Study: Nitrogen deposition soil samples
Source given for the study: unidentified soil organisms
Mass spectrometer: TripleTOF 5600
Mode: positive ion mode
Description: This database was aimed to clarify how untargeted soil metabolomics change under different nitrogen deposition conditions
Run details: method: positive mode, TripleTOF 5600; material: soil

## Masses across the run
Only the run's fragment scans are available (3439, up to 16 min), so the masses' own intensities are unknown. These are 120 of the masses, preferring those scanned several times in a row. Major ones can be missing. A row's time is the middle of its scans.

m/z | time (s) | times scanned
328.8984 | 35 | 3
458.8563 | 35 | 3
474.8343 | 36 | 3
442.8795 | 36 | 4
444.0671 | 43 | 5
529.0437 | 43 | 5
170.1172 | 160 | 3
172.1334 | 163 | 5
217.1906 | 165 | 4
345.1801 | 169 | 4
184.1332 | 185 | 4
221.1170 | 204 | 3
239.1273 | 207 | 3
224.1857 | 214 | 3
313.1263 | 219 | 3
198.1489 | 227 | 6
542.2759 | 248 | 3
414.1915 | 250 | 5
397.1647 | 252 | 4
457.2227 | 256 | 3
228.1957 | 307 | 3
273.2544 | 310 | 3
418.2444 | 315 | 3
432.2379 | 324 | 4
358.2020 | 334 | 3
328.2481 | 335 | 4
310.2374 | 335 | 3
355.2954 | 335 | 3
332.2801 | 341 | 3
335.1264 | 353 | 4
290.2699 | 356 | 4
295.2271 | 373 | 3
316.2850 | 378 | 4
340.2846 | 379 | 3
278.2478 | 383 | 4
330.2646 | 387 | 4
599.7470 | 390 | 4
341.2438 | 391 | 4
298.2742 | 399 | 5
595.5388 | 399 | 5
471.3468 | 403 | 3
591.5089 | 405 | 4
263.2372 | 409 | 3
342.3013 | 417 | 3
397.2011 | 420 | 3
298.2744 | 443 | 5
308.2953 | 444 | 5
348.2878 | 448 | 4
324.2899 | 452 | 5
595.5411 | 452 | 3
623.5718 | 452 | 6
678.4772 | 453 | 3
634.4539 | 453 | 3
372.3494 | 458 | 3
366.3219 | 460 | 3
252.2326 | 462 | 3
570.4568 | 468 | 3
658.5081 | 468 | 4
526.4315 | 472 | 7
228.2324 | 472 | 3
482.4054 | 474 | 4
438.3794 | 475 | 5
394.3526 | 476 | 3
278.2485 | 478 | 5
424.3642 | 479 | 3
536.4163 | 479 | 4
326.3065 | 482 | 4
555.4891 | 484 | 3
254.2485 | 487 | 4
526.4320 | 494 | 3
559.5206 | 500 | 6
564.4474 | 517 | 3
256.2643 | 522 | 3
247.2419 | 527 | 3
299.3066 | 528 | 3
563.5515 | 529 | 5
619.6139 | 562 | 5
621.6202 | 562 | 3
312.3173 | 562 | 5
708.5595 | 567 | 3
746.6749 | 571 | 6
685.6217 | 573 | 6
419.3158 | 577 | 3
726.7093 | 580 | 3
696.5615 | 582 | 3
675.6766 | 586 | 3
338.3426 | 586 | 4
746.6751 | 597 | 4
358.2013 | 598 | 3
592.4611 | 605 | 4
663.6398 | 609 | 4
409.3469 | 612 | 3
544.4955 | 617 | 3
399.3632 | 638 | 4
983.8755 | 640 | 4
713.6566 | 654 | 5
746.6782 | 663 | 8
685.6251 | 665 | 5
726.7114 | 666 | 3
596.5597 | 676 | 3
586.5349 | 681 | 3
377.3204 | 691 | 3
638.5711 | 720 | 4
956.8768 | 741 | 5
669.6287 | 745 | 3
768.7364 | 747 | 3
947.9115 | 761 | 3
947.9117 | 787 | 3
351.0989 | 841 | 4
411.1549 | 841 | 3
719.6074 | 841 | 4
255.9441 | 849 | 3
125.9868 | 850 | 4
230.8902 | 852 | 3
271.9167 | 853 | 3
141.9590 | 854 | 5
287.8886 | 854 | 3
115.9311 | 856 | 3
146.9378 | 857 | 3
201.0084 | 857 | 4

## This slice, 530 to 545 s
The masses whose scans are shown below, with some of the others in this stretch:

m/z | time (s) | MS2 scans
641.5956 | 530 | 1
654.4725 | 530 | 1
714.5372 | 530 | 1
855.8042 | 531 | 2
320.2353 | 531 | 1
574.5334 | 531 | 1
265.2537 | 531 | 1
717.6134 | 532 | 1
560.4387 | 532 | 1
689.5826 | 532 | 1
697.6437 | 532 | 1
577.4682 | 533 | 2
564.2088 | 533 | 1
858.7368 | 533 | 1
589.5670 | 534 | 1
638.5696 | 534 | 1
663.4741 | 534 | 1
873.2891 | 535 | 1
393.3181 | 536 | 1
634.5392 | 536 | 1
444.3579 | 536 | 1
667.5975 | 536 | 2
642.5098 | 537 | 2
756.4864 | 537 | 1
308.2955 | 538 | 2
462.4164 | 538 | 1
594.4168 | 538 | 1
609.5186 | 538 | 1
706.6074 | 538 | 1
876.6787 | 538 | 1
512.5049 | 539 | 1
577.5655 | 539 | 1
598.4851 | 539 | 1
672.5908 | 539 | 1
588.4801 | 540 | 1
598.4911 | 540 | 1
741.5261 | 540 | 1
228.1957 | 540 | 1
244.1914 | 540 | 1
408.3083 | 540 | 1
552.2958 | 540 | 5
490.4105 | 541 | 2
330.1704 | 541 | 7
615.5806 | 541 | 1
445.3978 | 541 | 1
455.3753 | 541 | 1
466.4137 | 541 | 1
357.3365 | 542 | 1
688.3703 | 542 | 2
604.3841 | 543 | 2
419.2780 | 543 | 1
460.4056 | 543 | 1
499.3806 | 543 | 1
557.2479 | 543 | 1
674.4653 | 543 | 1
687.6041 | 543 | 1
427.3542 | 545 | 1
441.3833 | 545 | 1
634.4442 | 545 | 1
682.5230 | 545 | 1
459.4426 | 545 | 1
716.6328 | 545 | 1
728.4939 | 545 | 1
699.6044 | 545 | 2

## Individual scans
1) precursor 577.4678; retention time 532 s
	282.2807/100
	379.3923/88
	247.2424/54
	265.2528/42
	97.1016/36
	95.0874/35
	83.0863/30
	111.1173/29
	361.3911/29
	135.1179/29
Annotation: Composition C32H65O8+; not identified further. This ion alone may not settle the call. (p = 0.91).
Assigned peaks:
- 379.3923 = C26H51O+ (C6H14O7 lost)
- 265.2528 = C18H33O+
- 247.2424 = C18H31+
- 135.1179 = C10H15+
- 111.1173 = C8H15+
- 97.1016 = C7H13+
- 83.0863 = C6H11+

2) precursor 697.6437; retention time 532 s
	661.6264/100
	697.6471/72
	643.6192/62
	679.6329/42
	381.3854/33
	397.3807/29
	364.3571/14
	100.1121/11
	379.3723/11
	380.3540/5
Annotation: Ion C42H85N2O5+, likely [M+H]+ of C42H84N2O5; structure open. (p = 0.85).
Assigned peaks:
- 697.6471 = precursor
- 679.6329 = C42H83N2O4+ (H2O lost)
- 661.6264 = C42H81N2O3+ (2 H2O lost)
- 643.6192 = C42H79N2O2+ (3 H2O lost)
- 397.3807 = C24H49N2O2+
- 381.3854 = C24H49N2O+
- 380.3540 = C24H46NO2+
- 379.3723 = C24H47N2O+
- 364.3571 = C24H46NO+
- 100.1121 = C6H14N+

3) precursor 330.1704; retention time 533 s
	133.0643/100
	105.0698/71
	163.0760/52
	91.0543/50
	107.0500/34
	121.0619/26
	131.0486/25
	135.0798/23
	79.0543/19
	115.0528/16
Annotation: [M+NH4]+ of C19H20O4; probably c1cc(OCC2CO2)ccc1Cc1ccc(OCC2CO2)cc1 or a near isomer. (p = 0.72).
Assigned peaks:
- 163.0760 = C10H11O2+ (C9H13NO2 lost)
- 135.0798 = C9H11O+ (C10H13NO3 lost)
- 133.0643 = C9H9O+ (C10H15NO3 lost)
- 131.0486 = C9H7O+ (C10H17NO3 lost)
- 107.0500 = C7H7O+
- 105.0698 = C8H9+
- 91.0543 = C7H7+
- 79.0543 = C6H7+
Ranked candidates for C19H20O4 [M+NH4]+:
- c1cc(OCC2CO2)ccc1Cc1ccc(OCC2CO2)cc1: 0.40
- c1ccc(OCC2CO2)c(Cc2ccccc2OCC2CO2)c1: 0.04
- other: 0.56

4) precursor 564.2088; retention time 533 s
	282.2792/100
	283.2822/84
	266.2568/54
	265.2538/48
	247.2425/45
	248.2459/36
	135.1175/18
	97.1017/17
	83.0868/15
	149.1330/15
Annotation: Low-mass fragments fit 149.1330 C11H17+, 135.1175 C10H15+, 97.1017 C7H13+, 83.0868 C6H11+.

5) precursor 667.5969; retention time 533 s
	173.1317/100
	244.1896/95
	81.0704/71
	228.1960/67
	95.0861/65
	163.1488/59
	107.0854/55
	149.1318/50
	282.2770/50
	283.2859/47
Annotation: Low-mass fragments fit 163.1488 C12H19+, 95.0861 C7H11+, 81.0704 C6H9+. Formula candidates: C40H79N2O5+, score 0.19.

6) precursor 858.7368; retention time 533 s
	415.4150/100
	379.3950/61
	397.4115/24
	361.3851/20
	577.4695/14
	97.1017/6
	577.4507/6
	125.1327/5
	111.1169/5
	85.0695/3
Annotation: Low-mass fragments fit 125.1327 C9H17+, 97.1017 C7H13+.

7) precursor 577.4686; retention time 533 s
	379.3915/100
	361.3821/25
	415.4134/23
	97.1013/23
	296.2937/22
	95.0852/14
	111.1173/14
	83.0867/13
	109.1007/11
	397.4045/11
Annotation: [M+H]+ of C32H64O8; probably CC(O)CCCCCCCCCCCCCCCCCCCCCC(O)CCOC1OC(CO)C(O)C(O)C1O or a near isomer. (p = 0.89). Class: Fatty Acyls.
Assigned peaks:
- 415.4134 = C26H55O3+ (C6H10O5 lost)
- 397.4045 = C26H53O2+ (C6H12O6 lost)
- 379.3915 = C26H51O+ (C6H14O7 lost)
- 111.1173 = C8H15+
- 109.1007 = C8H13+
- 97.1013 = C7H13+
- 95.0852 = C7H11+
- 83.0867 = C6H11+
Ranked candidates for C32H64O8 [M+H]+:
- CC(O)CCCCCCCCCCCCCCCCCCCCCC(O)CCOC1OC(CO)C(O)C(O)C1O: 0.42
- other: 0.58

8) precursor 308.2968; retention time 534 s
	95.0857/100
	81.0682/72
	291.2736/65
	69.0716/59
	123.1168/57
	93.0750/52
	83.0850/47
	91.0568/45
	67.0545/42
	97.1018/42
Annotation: Ion C20H38NO+, likely [M+H]+ of C20H37NO; structure open. (p = 0.83).
Assigned peaks:
- 123.1168 = C9H15+ (C11H23NO lost)
- 97.1018 = C7H13+
- 95.0857 = C7H11+
- 83.0850 = C6H11+
- 69.0716 = C5H9+
- 67.0545 = C5H7+

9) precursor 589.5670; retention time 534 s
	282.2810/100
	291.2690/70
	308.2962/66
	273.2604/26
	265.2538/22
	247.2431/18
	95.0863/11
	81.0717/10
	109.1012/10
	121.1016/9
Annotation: Ion C38H73N2O2+, likely [M+H]+ of C38H72N2O2; structure open. (p = 0.71).
Assigned peaks:
- 308.2962 = C20H38NO+
- 291.2690 = C20H35O+
- 282.2810 = C18H36NO+
- 273.2604 = C20H33+
- 265.2538 = C18H33O+
- 247.2431 = C18H31+
- 121.1016 = C9H13+
- 109.1012 = C8H13+
- 95.0863 = C7H11+

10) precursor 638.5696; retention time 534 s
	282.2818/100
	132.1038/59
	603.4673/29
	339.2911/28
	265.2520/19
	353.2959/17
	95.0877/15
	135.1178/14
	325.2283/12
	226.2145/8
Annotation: Composition C39H76NO5+; not identified further. This scan alone may not settle the call. (p = 0.93).
Assigned peaks:
- 339.2911 = C21H39O3+
- 282.2818 = C18H36NO+
- 265.2520 = C18H33O+
- 135.1178 = C10H15+
- 132.1038 = C6H14NO2+

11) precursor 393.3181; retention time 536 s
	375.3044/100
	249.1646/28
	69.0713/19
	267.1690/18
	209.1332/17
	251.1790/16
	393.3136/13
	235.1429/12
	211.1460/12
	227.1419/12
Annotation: Ion formula probably C28H41O+. (p = 0.58).
Assigned peaks:
- 393.3136 = precursor
- 375.3044 = C28H39+ (H2O lost)
- 251.1790 = C19H23+ (C9H18O lost)
- 249.1646 = C19H21+ (C9H20O lost)
- 227.1419 = C16H19O+ (C12H22 lost)
- 209.1332 = C16H17+ (C12H24O lost)
- 69.0713 = C5H9+
Ranked candidates:
- Citreoanthrasteroide B, Cc1c2c(cc3c1CC(O)CC3)C1CCC(C(C)C=CC(C)C(C)C)C1(C)C=C2 as [M+H]+: 0.14
- ergosta-7,9(11),22-trien-3beta,5beta,6beta-triol, CC(C)C(C)C=CC(C)C1CCC2C3=CC(O)C4(O)CC(O)CCC4(C)C3=CCC21C as [M+H-2H2O]+: 0.10
- other: 0.76

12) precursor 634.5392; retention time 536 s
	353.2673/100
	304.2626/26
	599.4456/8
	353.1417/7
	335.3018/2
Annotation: Ion formula probably C37H73NNaO5+. This ion alone may not settle the call. (p = 0.79)

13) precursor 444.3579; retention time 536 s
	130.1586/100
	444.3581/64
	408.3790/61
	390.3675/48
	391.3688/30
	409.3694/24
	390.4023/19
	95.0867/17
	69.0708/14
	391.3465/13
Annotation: Mass differences fit HCl to 408.3790. Low-mass fragments fit 130.1586 C8H20N+, 95.0867 C7H11+, 69.0708 C5H9+.

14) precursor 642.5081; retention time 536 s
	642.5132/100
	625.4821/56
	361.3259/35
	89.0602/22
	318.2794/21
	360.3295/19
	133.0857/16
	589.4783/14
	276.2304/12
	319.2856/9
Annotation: Mass differences fit NH3 to 625.4821. Low-mass fragments fit 89.0602 C4H9O2+.

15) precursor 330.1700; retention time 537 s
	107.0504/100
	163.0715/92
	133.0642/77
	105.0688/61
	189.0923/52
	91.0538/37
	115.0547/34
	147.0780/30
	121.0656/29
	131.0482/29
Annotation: [M+NH4]+ of C19H20O4; a weak lead is c1cc(OCC2CO2)ccc1Cc1ccc(OCC2CO2)cc1 or something close to it. (p = 0.56). Class: Benzene and substituted derivatives.
Assigned peaks:
- 189.0923 = C12H13O2+ (C7H11NO2 lost)
- 133.0642 = C9H9O+ (C10H15NO3 lost)
- 131.0482 = C9H7O+ (C10H17NO3 lost)
- 121.0656 = C8H9O+
- 115.0547 = C9H7+
- 107.0504 = C7H7O+
- 105.0688 = C8H9+
- 91.0538 = C7H7+
Ranked candidates for C19H20O4 [M+NH4]+:
- c1cc(OCC2CO2)ccc1Cc1ccc(OCC2CO2)cc1: 0.30
- c1ccc(OCC2CO2)c(Cc2ccccc2OCC2CO2)c1: 0.12
- c1ccc(OCC2CO2)c(Cc2ccc(OCC3CO3)cc2)c1: 0.07
- other: 0.51

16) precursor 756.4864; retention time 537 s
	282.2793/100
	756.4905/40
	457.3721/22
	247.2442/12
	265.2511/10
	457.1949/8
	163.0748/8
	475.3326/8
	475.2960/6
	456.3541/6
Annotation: Formula candidates: C40H71NO10P+, score 0.11.

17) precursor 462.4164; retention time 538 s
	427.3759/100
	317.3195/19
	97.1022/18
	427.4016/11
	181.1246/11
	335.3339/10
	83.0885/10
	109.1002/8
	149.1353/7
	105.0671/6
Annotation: Tentatively the lipid MG 23:0;O (C26H52O5, [M+NH4]+). (p = 0.53).
Assigned peaks:
- 427.3759 = C26H51O4+ (H2O + NH3 lost)
- 335.3339 = C23H43O+
- 317.3195 = C23H41+
- 109.1002 = C8H13+
- 97.1022 = C7H13+

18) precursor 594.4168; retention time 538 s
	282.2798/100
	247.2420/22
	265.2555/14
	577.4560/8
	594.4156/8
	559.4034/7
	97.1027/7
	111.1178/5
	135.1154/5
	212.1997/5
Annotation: Low-mass fragments fit 111.1178 C8H15+, 97.1027 C7H13+.

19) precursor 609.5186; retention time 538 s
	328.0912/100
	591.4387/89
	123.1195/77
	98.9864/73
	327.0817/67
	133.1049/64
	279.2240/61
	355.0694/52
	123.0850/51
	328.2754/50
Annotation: Not annotated.

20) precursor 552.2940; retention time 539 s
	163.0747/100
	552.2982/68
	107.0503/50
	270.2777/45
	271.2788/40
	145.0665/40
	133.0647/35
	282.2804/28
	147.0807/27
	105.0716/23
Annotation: Ion formula probably C32H42NO7+. This scan alone may not settle the call. (p = 0.74).
Assigned peaks:
- 552.2982 = precursor
- 163.0747 = C10H11O2+
- 147.0807 = C10H11O+
- 145.0665 = C10H9O+
- 133.0647 = C9H9O+
- 107.0503 = C7H7O+
- 105.0716 = C8H9+

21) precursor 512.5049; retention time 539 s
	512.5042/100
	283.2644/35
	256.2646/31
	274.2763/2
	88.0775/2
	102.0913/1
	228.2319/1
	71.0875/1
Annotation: Composition C32H66NO3+; not identified further. (p = 0.99).
Assigned peaks:
- 512.5042 = precursor
- 283.2644 = C18H35O2+
- 274.2763 = C16H36NO2+
- 256.2646 = C16H34NO+
- 102.0913 = C5H12NO+

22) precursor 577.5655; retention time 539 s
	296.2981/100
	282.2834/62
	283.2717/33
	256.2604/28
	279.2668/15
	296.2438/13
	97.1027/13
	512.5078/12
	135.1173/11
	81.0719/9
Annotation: Ion formula probably C37H73N2O2+. (p = 0.54).
Assigned peaks:
- 296.2981 = C19H38NO+
- 279.2668 = C19H35O+
- 135.1173 = C10H15+
- 97.1027 = C7H13+

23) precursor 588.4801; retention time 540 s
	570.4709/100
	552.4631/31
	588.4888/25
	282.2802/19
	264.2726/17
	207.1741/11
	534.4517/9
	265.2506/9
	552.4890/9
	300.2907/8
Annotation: Ion C33H66NO7+, likely [M+H]+ of C33H65NO7; structure open. (p = 0.95).
Assigned peaks:
- 588.4888 = precursor
- 570.4709 = C33H64NO6+ (H2O lost)
- 552.4631 = C33H62NO5+ (2 H2O lost)
- 534.4517 = C33H60NO4+ (3 H2O lost)
- 300.2907 = C18H38NO2+
- 282.2802 = C18H36NO+
- 207.1741 = C14H23O+

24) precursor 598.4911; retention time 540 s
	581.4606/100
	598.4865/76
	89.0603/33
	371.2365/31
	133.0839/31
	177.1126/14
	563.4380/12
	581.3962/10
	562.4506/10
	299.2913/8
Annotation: Ion C31H68NO9+, likely [M+NH4]+ of C31H64O9; structure open. (p = 0.91). Class: Organooxygen compounds. This scan alone may not settle the call.
Assigned peaks:
- 598.4865 = precursor
- 581.4606 = C31H65O9+ (NH3 lost)
Ranked candidates for C31H64O9 [M+NH4]+:
- CCCCCCCCCCCCCCCOCCOCCOCCOCCOCCOCCOCCOCCO: 0.44
- CC(C)CCCC(C)CCCC(C)CCOCCOCCOCCOCCOCCOCCOCCOCCO: 0.05
- other: 0.51

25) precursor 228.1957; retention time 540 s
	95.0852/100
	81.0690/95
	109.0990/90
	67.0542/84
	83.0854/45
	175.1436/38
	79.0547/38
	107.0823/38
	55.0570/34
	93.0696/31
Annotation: Composition C13H26NO2+; not identified further. (p = 1.00).
Assigned peaks:
- 95.0852 = C7H11+ (C6H15NO2 lost)
- 93.0696 = C7H9+
- 83.0854 = C6H11+ (C7H15NO2 lost)
- 81.0690 = C6H9+ (C7H17NO2 lost)
- 79.0547 = C6H7+
- 67.0542 = C5H7+ (C8H19NO2 lost)

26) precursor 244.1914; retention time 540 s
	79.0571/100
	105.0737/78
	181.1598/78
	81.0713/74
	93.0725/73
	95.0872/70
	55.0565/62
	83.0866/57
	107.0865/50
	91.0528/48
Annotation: Composition C13H26NO3+; not identified further.

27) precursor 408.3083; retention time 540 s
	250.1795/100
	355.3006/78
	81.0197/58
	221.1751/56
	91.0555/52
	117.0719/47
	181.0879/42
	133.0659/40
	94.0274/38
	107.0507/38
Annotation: No confident match or formula.

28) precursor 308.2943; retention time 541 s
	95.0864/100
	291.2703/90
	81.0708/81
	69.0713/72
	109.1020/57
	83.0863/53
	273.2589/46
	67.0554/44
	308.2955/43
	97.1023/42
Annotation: Ion C20H38NO+, likely [M+H]+ of C20H37NO; structure open. (p = 0.86).
Assigned peaks:
- 308.2955 = precursor
- 291.2703 = C20H35O+ (NH3 lost)
- 273.2589 = C20H33+ (H2O + NH3 lost)
- 109.1020 = C8H13+ (C12H25NO lost)
- 97.1023 = C7H13+
- 95.0864 = C7H11+
- 83.0863 = C6H11+
- 81.0708 = C6H9+
- 69.0713 = C5H9+
- 67.0554 = C5H7+

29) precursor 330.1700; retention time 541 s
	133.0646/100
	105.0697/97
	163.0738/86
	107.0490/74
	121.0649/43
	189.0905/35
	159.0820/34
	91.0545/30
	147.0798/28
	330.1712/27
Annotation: [M+NH4]+ of C19H20O4; a weak lead is c1cc(OCC2CO2)ccc1Cc1ccc(OCC2CO2)cc1 or something close to it. (p = 0.56). Class: Benzene and substituted derivatives.
Assigned peaks:
- 330.1712 = precursor
- 189.0905 = C12H13O2+ (C7H11NO2 lost)
- 159.0820 = C11H11O+ (C8H13NO3 lost)
- 147.0798 = C10H11O+ (C9H13NO3 lost)
- 133.0646 = C9H9O+ (C10H15NO3 lost)
- 121.0649 = C8H9O+
- 107.0490 = C7H7O+
- 105.0697 = C8H9+
- 91.0545 = C7H7+
Ranked candidates for C19H20O4 [M+NH4]+:
- c1cc(OCC2CO2)ccc1Cc1ccc(OCC2CO2)cc1: 0.30
- c1ccc(OCC2CO2)c(Cc2ccccc2OCC2CO2)c1: 0.12
- c1ccc(OCC2CO2)c(Cc2ccc(OCC3CO3)cc2)c1: 0.07
- other: 0.51

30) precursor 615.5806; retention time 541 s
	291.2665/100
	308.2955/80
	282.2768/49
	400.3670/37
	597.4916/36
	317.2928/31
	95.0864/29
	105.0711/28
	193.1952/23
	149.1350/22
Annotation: Comes out with scan 8, and the two masses fit one molecule, C20H37NO, as [M+H]+ there and [2M+H]+ here. The ion is then C40H75N2O2+.
Assigned peaks:
- 308.2955 = C20H38NO+
- 291.2665 = C20H35O+
- 193.1952 = C14H25+
- 105.0711 = C8H9+
- 95.0864 = C7H11+

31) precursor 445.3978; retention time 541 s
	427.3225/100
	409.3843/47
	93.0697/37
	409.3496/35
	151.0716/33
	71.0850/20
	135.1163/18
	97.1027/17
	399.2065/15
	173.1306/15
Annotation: Low-mass fragments fit 97.1027 C7H13+, 71.0850 C5H11+.

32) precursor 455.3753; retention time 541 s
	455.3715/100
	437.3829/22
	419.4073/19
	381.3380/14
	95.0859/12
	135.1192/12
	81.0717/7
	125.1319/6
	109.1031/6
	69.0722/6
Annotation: Ion formula probably C27H51O5+. This ion alone may not settle the call.

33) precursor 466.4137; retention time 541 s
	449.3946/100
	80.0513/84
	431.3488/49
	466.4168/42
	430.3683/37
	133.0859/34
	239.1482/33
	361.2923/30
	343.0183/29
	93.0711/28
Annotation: Ion formula probably C25H56NO6+. This scan alone may not settle the call.

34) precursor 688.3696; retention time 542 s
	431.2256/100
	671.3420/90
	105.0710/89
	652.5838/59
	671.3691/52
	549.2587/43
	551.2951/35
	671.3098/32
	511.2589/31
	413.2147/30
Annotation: Mass differences fit NH3 to 671.3420. Low-mass fragments fit 105.0710 C8H9+.

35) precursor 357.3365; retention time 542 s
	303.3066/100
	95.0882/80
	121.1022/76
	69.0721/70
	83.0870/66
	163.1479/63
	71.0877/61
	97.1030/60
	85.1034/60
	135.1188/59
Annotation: Composition C22H45O3+; not identified further. This scan alone may not settle the call. Some main peaks are unassigned, so the spectrum may be mixed.

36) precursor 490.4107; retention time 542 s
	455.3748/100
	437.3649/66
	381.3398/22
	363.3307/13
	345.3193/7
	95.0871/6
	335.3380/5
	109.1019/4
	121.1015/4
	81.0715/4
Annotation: Tentatively the lipid MG 24:1;O2 (C27H52O6, [M+NH4]+). (p = 0.54).
Assigned peaks:
- 455.3748 = C27H51O5+ (H2O + NH3 lost)
- 437.3649 = C27H49O4+ (2 H2O + NH3 lost)
- 381.3398 = C24H45O3+
- 345.3193 = C24H41O+
- 109.1019 = C8H13+
- 95.0871 = C7H11+

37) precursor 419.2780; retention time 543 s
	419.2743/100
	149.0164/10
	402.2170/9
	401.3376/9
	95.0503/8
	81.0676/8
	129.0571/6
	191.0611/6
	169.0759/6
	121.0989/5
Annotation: No annotation.

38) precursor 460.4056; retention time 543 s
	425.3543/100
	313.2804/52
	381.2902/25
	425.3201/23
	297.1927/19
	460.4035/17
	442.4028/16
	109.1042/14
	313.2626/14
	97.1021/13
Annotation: Ion formula probably C27H55O5+. The selected precursor is its M+1 isotope peak.

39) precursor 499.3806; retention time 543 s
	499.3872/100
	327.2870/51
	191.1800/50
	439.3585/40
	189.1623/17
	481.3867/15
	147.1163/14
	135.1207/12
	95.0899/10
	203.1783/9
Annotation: Mass differences fit C2H4O2 to 439.3585.

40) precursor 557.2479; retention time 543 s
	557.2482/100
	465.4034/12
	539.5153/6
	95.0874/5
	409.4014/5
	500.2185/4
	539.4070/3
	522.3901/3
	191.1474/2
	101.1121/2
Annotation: Ion formula probably C32H38NaO7+. This ion alone may not settle the call.

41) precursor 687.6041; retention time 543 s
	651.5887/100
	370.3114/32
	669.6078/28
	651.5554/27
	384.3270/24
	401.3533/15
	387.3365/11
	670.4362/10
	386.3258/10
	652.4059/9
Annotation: Formula candidates: C43H79N2O4+, score 0.15.

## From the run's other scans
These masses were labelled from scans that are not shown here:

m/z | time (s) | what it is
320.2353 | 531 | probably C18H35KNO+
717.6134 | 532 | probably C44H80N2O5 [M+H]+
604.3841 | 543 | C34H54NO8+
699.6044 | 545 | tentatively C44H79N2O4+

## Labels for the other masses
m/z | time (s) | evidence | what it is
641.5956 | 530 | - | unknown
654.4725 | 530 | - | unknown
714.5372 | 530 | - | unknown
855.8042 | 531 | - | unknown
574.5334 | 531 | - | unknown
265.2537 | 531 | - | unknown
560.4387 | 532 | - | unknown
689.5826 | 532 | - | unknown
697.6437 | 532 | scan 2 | probably C42H84N2O5 [M+H]+
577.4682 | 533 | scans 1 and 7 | likely CC(O)CCCCCCCCCCCCCCCCCCCCCC(O)CCOC1OC(CO)C(O)C(O)C1O or an isomer, C32H64O8 [M+H]+
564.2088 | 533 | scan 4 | unknown
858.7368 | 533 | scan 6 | unknown
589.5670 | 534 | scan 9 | probably C38H72N2O2 [M+H]+
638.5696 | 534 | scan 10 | probably C39H76NO5+
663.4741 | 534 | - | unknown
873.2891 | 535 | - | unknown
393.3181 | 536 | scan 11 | tentatively C28H41O+
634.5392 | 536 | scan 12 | tentatively C37H73NNaO5+
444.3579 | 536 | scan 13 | unknown
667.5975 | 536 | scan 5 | unknown
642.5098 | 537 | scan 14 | unknown
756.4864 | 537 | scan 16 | unknown
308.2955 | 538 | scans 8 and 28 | probably C20H37NO [M+H]+
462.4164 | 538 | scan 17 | tentatively MG 23:0;O, C26H52O5 [M+NH4]+
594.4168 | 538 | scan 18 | unknown
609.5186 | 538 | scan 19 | unknown
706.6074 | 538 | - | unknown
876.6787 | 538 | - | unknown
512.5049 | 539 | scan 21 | C32H66NO3+
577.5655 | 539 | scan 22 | tentatively C37H73N2O2+
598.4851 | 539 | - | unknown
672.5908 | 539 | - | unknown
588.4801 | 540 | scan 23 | probably C33H65NO7 [M+H]+
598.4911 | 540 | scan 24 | probably C31H64O9 [M+NH4]+
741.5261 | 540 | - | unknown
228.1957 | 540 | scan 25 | C13H26NO2+
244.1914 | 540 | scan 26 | probably C13H26NO3+
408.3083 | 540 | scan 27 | unknown
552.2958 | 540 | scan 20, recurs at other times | tentatively C32H42NO7+ (perhaps background, or a peak's tail)
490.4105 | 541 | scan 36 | tentatively MG 24:1;O2, C27H52O6 [M+NH4]+
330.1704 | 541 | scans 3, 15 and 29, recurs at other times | likely c1cc(OCC2CO2)ccc1Cc1ccc(OCC2CO2)cc1 or an isomer, C19H20O4 [M+NH4]+, usually a lab contaminant (perhaps background, or a peak's tail)
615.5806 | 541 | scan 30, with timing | probably [2M+H]+ of the molecule that gives 308.2955 (C20H37NO)
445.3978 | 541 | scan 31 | unknown
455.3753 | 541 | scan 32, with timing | probably [M+H-H2O]+ of the molecule that gives 490.4105 (tentatively MG 24:1;O2)
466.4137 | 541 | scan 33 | tentatively C25H56NO6+
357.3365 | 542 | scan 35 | probably C22H45O3+ (the spectrum may be mixed)
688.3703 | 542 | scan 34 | unknown
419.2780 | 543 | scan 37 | unknown
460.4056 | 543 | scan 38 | perhaps an isotope peak of C27H55O5+
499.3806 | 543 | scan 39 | unknown
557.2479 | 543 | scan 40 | tentatively C32H38NaO7+
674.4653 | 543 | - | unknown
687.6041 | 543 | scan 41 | unknown
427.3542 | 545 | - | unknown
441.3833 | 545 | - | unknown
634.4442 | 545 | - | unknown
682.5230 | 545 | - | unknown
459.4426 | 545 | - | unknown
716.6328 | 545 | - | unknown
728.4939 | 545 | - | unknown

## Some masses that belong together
- At 538 s, 2 masses probably come from one molecule, C20H37NO: 308.2955 [M+H]+ and 615.5806 [2M+H]+.
- At 541 s, 2 masses probably come from one molecule, tentatively MG 24:1;O2 (C27H52O6): 490.4105 [M+NH4]+ and 455.3753 [M+H-H2O]+.